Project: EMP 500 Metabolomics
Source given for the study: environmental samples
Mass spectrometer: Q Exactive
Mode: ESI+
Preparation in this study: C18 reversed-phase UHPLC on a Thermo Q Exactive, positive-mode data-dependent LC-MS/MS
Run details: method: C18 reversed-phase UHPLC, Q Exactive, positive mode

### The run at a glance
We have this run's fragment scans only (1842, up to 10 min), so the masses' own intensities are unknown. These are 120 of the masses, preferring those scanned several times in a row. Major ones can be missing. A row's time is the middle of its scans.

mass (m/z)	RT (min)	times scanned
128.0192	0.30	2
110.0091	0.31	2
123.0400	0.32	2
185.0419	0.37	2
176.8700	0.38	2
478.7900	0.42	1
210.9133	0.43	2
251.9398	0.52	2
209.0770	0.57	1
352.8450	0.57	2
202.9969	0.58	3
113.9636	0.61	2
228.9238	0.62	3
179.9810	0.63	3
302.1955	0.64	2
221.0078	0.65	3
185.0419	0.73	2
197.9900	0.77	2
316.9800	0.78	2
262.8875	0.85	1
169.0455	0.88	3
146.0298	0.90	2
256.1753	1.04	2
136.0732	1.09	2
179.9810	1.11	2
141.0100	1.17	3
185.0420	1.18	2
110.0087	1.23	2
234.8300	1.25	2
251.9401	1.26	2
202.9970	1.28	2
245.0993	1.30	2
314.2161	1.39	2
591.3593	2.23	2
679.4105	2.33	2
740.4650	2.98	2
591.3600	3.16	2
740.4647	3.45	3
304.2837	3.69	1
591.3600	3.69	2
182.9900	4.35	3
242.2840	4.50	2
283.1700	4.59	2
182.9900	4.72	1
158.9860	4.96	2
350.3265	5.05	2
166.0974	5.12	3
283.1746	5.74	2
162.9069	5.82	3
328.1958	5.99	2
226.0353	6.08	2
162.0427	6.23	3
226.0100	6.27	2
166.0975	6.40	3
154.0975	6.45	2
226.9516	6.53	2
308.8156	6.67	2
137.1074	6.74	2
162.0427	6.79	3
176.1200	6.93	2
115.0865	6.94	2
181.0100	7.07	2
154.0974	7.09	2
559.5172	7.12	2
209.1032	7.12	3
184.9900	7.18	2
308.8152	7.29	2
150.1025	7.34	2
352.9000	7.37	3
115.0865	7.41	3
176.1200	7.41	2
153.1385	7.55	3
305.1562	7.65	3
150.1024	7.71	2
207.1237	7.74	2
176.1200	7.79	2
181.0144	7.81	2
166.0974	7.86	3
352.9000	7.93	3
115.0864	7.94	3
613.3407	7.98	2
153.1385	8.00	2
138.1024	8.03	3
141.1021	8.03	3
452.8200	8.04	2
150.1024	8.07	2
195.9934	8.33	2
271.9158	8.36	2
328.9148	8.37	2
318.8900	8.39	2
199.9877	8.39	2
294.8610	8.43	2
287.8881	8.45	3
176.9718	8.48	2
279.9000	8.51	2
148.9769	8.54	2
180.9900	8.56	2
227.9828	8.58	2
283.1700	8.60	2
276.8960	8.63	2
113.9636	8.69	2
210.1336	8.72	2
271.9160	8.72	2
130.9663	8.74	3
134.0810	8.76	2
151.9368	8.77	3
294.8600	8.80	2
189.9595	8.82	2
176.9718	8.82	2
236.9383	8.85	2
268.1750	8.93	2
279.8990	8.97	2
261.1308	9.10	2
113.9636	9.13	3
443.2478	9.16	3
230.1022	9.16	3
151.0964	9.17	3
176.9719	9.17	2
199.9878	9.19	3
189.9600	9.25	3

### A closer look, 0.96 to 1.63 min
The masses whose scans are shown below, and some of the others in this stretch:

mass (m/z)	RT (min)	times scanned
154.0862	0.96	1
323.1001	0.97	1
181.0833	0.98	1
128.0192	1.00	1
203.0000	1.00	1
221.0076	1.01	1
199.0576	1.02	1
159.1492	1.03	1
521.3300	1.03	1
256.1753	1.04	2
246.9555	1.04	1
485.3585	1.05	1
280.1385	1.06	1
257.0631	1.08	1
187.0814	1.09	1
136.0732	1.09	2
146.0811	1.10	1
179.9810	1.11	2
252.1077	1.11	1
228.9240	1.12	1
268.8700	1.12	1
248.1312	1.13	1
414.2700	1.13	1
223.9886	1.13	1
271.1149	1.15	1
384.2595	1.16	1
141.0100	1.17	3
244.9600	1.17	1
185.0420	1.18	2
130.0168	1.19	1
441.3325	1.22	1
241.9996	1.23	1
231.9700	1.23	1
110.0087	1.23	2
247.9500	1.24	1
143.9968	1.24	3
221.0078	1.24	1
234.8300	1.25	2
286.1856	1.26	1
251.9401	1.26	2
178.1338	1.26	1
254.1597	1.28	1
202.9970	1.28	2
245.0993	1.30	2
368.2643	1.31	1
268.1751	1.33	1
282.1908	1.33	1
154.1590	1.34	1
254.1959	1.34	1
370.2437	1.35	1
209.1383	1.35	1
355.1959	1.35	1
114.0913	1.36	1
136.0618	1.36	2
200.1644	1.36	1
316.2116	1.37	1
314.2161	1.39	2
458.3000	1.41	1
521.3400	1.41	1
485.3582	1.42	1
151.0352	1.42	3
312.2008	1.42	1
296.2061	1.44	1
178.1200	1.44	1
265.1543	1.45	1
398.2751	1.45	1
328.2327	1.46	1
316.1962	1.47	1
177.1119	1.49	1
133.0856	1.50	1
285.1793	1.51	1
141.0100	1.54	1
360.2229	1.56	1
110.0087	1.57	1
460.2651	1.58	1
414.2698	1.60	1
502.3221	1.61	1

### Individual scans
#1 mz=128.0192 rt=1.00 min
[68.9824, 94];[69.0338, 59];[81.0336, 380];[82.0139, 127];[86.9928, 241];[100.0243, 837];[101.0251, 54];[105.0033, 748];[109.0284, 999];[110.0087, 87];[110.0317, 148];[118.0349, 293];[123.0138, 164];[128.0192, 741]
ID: Probably not a sample metabolite as such: magnesium adduct ion, MgC3H6NO3+.

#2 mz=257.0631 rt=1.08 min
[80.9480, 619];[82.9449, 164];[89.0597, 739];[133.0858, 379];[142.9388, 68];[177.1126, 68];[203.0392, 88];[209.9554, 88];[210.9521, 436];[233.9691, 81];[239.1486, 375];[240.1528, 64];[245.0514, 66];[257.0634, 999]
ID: Fragments with one fitting formula: 89.0597 C4H9O2+. Often a marker: 89.0597 (polyethylene glycol unit); isomers are possible.

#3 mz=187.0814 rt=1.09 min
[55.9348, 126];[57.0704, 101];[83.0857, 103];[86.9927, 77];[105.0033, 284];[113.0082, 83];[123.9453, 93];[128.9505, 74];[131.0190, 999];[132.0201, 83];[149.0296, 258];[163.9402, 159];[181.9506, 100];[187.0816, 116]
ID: Mass differences fit C4H8 to 131.0190.

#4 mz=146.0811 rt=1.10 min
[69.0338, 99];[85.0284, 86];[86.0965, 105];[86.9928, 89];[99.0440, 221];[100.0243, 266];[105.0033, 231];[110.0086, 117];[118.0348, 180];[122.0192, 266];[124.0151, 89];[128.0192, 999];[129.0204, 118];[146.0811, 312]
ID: Ion formula C6H12NO3+; adduct and structure open. Some main peaks are unassigned, so the spectrum may be mixed.

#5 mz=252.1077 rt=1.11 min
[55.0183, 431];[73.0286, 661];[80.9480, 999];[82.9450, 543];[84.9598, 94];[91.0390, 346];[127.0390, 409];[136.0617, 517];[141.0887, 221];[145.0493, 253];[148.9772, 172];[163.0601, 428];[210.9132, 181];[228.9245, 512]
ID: Fragments with one fitting formula: 163.0601 C6H11O5+, 145.0493 C6H9O4+, 136.0617 C5H6N5+, 91.0390 C3H7O3+, 73.0286 C3H5O2+, 55.0183 C3H3O+. Often a marker: 163.0601 (hexose oxonium), 136.0617 (protonated adenine); isomers are possible.

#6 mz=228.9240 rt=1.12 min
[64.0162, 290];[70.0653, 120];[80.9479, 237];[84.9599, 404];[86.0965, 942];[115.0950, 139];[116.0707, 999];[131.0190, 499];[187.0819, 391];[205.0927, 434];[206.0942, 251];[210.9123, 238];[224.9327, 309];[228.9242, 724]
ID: No confident match or formula.

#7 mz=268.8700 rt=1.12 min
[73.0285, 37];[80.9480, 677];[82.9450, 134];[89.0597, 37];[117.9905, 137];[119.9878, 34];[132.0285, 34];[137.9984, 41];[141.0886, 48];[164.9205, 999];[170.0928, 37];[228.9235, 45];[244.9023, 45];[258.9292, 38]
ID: Likely inorganic or metal-containing ion.

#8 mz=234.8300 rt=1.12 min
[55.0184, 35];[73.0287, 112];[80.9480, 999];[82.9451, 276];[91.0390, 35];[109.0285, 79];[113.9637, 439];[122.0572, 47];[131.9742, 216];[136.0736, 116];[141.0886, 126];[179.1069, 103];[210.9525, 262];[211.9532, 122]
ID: No annotation.

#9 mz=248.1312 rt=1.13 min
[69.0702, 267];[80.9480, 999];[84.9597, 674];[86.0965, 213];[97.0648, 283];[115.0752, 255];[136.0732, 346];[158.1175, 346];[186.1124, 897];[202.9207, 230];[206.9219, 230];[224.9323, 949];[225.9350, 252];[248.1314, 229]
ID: Fragments with one fitting formula: 158.1175 C8H16NO2+, 115.0752 C6H11O2+, 97.0648 C6H9O+, 86.0965 C5H12N+, 69.0702 C5H9+. Often a marker: 86.0965 (leucine or isoleucine immonium); isomers are possible.

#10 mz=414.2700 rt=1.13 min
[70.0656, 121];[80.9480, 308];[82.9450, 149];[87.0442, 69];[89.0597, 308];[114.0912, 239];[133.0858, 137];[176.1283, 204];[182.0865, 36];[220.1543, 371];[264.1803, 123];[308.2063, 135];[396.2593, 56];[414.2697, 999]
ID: Mass differences fit H2O to 396.2593. Fragments with one fitting formula: 114.0912 C6H12NO+, 89.0597 C4H9O2+, 87.0442 C4H7O2+, 70.0656 C4H8N+. Often a marker: 89.0597 (polyethylene glycol unit), 70.0656 (proline immonium); isomers are possible.

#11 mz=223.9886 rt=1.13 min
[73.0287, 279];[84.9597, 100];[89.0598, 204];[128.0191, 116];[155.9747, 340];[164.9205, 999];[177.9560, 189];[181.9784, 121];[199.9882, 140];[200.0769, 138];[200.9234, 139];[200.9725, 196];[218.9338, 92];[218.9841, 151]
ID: Likely inorganic or metal-containing ion.

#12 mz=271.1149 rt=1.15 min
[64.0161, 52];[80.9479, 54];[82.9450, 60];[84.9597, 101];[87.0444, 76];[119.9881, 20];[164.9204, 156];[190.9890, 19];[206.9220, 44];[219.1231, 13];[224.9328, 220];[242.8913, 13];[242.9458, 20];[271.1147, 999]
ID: Best ion formula, uncertain: C11H20NaO6+. This ion alone may not settle the call.

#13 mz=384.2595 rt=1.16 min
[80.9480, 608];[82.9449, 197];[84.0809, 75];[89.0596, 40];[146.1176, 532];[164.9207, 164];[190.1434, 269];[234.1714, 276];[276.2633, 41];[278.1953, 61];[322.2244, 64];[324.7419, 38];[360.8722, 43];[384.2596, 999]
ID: Fragments with one fitting formula: 146.1176 C7H16NO2+, 89.0596 C4H9O2+, 84.0809 C5H10N+.

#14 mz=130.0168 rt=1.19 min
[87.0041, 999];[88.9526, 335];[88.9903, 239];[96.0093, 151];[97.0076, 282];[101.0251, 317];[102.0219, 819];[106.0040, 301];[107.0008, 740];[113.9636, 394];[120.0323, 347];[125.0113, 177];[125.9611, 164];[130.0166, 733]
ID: Mass differences fit CO to 102.0219.

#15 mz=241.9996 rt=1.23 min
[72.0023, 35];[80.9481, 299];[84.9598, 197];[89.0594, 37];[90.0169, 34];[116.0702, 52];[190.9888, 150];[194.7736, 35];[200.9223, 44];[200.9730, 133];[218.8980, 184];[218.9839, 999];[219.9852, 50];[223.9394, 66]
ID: Likely inorganic or metal-containing ion.

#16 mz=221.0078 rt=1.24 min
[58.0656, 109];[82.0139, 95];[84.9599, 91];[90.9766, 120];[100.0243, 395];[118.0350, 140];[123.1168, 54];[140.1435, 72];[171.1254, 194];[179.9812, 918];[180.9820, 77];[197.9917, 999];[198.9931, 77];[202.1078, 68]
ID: No confident match or formula.

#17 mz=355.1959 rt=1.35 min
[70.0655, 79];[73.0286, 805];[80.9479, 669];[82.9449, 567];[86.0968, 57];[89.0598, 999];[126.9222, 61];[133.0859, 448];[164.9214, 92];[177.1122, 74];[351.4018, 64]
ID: C15H31O9+; most likely C15H30O9 as [M+H]+. No structure assigned. This scan alone may not settle the call.
Assigned peaks: 73.0286 C3H5O2+; 89.0598 C4H9O2+; 177.1122 C8H17O4+ (loss of C7H14O5)
Candidates for C15H30O9 [M+H]+, with the chance of each: O=COCCOCCOCCOCCOCCOCCOCCO (in silico) (0.16); not listed (0.84)

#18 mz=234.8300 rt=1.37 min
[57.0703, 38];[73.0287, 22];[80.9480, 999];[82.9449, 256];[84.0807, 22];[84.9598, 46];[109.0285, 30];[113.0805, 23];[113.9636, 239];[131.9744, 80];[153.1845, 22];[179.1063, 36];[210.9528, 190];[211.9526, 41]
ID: Likely inorganic or metal-containing ion.

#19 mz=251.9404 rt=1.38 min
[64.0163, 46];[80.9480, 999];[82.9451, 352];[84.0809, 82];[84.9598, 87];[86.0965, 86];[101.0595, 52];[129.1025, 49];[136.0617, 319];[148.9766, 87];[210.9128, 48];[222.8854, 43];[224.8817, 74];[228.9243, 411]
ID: Likely inorganic or metal-containing ion.

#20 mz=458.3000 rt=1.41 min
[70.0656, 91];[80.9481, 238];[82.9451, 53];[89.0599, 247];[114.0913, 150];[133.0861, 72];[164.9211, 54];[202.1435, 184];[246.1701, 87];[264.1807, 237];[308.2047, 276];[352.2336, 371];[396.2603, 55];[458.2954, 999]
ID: Fragments with one fitting formula: 114.0913 C6H12NO+, 89.0599 C4H9O2+, 70.0656 C4H8N+. Often a marker: 89.0599 (polyethylene glycol unit), 70.0656 (proline immonium); isomers are possible.

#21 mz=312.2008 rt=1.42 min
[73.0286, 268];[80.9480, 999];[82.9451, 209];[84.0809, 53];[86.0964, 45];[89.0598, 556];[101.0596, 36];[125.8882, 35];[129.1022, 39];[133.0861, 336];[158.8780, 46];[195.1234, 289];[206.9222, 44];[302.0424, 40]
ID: Fragments with one fitting formula: 89.0598 C4H9O2+, 84.0809 C5H10N+, 73.0286 C3H5O2+. Often a marker: 89.0598 (polyethylene glycol unit); isomers are possible.

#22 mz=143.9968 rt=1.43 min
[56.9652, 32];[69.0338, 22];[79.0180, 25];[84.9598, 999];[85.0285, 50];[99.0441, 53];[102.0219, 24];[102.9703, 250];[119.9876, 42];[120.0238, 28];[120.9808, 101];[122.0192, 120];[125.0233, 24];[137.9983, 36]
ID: Likely inorganic or metal-containing ion.

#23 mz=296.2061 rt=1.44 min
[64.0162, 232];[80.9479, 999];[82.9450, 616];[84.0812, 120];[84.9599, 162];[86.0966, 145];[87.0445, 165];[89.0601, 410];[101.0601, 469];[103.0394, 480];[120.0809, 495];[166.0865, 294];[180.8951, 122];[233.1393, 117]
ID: Fragments with one fitting formula: 120.0809 C8H10N+, 89.0601 C4H9O2+, 87.0445 C4H7O2+, 86.0966 C5H12N+, 84.0812 C5H10N+. Often a marker: 120.0809 (phenylalanine immonium), 89.0601 (polyethylene glycol unit); isomers are possible.

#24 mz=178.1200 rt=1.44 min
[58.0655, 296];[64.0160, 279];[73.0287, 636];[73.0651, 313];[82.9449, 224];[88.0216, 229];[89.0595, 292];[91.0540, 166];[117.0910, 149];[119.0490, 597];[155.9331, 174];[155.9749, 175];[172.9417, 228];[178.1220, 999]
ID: Best ion formula, uncertain: C9H17NNaO+. This ion alone may not settle the call.

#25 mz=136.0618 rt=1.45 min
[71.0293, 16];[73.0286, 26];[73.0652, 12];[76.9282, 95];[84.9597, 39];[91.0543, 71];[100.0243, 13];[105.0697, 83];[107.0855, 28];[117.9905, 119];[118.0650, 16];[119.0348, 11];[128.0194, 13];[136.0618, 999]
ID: Best ion formula, uncertain: C5H6N5+.

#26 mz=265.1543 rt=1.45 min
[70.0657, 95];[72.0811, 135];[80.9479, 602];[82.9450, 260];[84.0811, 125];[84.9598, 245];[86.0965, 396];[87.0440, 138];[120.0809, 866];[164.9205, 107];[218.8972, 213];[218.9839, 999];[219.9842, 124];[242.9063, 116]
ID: Best ion formula, uncertain: C14H21N2O3+. This scan alone may not settle the call. Some main peaks are unassigned, so the spectrum may be mixed.

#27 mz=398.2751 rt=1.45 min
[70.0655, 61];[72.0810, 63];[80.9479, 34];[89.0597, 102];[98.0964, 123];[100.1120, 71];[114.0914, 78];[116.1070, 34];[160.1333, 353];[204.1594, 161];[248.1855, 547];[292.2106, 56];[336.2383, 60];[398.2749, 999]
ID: Tentatively CCN(CCOCCOCCOCCO)CCOCCOCCOCCO (C18H39NO8, [M+H]+). Class: Benzene and substituted derivatives.
Assigned peaks: 70.0655 C4H8N+; 72.0810 C4H10N+; 89.0597 C4H9O2+; 98.0964 C6H12N+; 100.1120 C6H14N+; 114.0914 C6H12NO+; 116.1070 C6H14NO+; 160.1333 C8H18NO2+; 204.1594 C10H22NO3+ (loss of C8H18O5); 248.1855 C12H26NO4+ (loss of C6H14O4); 336.2383 C16H34NO6+ (loss of C2H6O2); 398.2749 precursor
Candidates for C18H39NO8 [M+H]+, with the chance of each: CCN(CCOCCOCCOCCO)CCOCCOCCOCCO (0.62); not listed (0.38)

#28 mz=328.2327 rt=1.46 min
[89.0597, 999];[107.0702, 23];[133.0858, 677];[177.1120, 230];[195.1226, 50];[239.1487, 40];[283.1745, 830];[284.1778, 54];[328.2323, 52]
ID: Tentatively CCOCCOCCOCCOCCOCCOCCO (C14H30O7, [M+NH4]+). Class: Organooxygen compounds.
Assigned peaks: 89.0597 C4H9O2+; 177.1120 C8H17O4+; 195.1226 C8H19O5+ (loss of C6H15NO2); 283.1745 C12H27O7+ (loss of C2H7N); 328.2323 precursor
Candidates for C14H30O7 [M+NH4]+, with the chance of each: CCOCCOCCOCCOCCOCCOCCO (0.63); not listed (0.37)

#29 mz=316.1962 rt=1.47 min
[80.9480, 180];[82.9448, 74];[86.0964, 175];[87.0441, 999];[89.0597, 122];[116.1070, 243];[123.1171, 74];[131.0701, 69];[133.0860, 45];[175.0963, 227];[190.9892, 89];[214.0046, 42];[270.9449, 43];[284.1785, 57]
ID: Best ion formula, uncertain: C12H30NO8+. This ion alone may not settle the call.
Assigned peaks: 86.0964 C5H12N+; 87.0441 C4H7O2+; 89.0597 C4H9O2+; 116.1070 C6H14NO+; 123.1171 C9H15+; 131.0701 C6H11O3+

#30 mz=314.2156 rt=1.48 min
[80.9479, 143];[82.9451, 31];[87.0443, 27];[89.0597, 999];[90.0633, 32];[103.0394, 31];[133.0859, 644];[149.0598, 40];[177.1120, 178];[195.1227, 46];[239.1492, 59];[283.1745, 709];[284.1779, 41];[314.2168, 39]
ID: Mass differences fit CH5N to 283.1745. Fragments with one fitting formula: 89.0597 C4H9O2+. Often a marker: 89.0597 (polyethylene glycol unit); isomers are possible.

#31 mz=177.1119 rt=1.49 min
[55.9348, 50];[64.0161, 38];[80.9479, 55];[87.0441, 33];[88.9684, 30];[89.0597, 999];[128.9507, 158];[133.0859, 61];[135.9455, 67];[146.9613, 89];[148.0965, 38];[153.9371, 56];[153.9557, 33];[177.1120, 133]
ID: Ion formula C8H17O4+; adduct and structure open.
Assigned peaks: 89.0597 C4H9O2+ (loss of C4H8O2); 177.1120 precursor

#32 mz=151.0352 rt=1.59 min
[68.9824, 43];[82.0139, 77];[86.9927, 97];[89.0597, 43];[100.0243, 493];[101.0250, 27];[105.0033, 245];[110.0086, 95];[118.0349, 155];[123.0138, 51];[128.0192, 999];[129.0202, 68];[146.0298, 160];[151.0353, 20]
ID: Probably not a sample metabolite as such: magnesium adduct ion, MgC5H7N2O2+.

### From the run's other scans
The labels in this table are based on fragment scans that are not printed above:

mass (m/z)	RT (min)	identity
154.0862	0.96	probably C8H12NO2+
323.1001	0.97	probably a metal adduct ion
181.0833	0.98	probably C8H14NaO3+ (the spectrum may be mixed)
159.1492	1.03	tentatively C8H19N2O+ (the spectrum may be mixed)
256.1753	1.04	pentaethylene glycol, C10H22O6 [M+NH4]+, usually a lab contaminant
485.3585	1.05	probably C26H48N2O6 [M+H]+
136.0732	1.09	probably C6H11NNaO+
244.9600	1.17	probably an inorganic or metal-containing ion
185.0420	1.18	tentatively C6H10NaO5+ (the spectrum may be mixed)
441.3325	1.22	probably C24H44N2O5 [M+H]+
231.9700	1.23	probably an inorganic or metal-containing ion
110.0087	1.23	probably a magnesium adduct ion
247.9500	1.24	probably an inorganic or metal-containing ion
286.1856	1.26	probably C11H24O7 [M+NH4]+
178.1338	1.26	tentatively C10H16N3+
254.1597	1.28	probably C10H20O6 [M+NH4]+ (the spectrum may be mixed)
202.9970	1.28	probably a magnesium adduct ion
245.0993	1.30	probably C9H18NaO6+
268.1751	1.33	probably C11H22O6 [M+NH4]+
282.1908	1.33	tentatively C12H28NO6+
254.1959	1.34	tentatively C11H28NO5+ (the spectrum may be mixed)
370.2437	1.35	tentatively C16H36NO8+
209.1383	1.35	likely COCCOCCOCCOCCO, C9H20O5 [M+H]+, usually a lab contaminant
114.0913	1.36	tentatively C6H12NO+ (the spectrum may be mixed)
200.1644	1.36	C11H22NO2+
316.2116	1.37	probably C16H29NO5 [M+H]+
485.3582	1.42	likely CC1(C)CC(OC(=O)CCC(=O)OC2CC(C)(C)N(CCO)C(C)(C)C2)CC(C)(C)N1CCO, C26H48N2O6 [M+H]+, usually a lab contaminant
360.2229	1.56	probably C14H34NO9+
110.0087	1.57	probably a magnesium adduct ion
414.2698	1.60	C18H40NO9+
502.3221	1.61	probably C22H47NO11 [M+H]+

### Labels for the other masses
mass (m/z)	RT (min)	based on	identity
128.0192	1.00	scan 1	probably a magnesium adduct ion
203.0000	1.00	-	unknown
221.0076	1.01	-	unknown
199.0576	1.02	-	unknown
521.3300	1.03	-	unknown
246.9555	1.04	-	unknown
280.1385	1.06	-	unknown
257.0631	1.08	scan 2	unknown
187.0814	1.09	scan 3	unknown
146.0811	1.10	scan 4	probably C6H12NO3+ (the spectrum may be mixed)
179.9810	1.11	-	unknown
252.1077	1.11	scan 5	unknown
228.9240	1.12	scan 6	unknown
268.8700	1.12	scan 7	probably an inorganic or metal-containing ion
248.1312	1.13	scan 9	unknown
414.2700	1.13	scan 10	unknown
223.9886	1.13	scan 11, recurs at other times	probably an inorganic or metal-containing ion (perhaps background, or a peak's tail)
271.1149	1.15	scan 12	tentatively C11H20NaO6+
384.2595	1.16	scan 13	unknown
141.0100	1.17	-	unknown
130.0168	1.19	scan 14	unknown
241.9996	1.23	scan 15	probably an inorganic or metal-containing ion
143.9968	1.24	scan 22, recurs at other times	probably an inorganic or metal-containing ion (perhaps background, or a peak's tail)
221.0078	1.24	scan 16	unknown
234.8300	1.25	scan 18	probably an inorganic or metal-containing ion
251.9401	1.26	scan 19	probably an inorganic or metal-containing ion
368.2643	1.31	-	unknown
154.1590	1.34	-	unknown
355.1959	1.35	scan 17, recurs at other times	probably C15H30O9 [M+H]+ (perhaps background, or a peak's tail)
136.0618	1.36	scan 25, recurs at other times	tentatively C5H6N5+ (perhaps background, or a peak's tail)
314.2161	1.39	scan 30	unknown
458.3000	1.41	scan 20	unknown
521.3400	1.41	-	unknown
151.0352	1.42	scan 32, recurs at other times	probably a magnesium adduct ion (perhaps background, or a peak's tail)
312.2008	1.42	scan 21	unknown
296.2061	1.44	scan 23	unknown
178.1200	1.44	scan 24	tentatively C9H17NNaO+
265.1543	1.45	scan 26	tentatively C14H21N2O3+ (the spectrum may be mixed)
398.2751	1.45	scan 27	tentatively CCN(CCOCCOCCOCCO)CCOCCOCCOCCO, C18H39NO8 [M+H]+, usually a lab contaminant
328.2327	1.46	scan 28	tentatively CCOCCOCCOCCOCCOCCOCCO, C14H30O7 [M+NH4]+, usually a lab contaminant
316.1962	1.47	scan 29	tentatively C12H30NO8+
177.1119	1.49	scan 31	C8H17O4+
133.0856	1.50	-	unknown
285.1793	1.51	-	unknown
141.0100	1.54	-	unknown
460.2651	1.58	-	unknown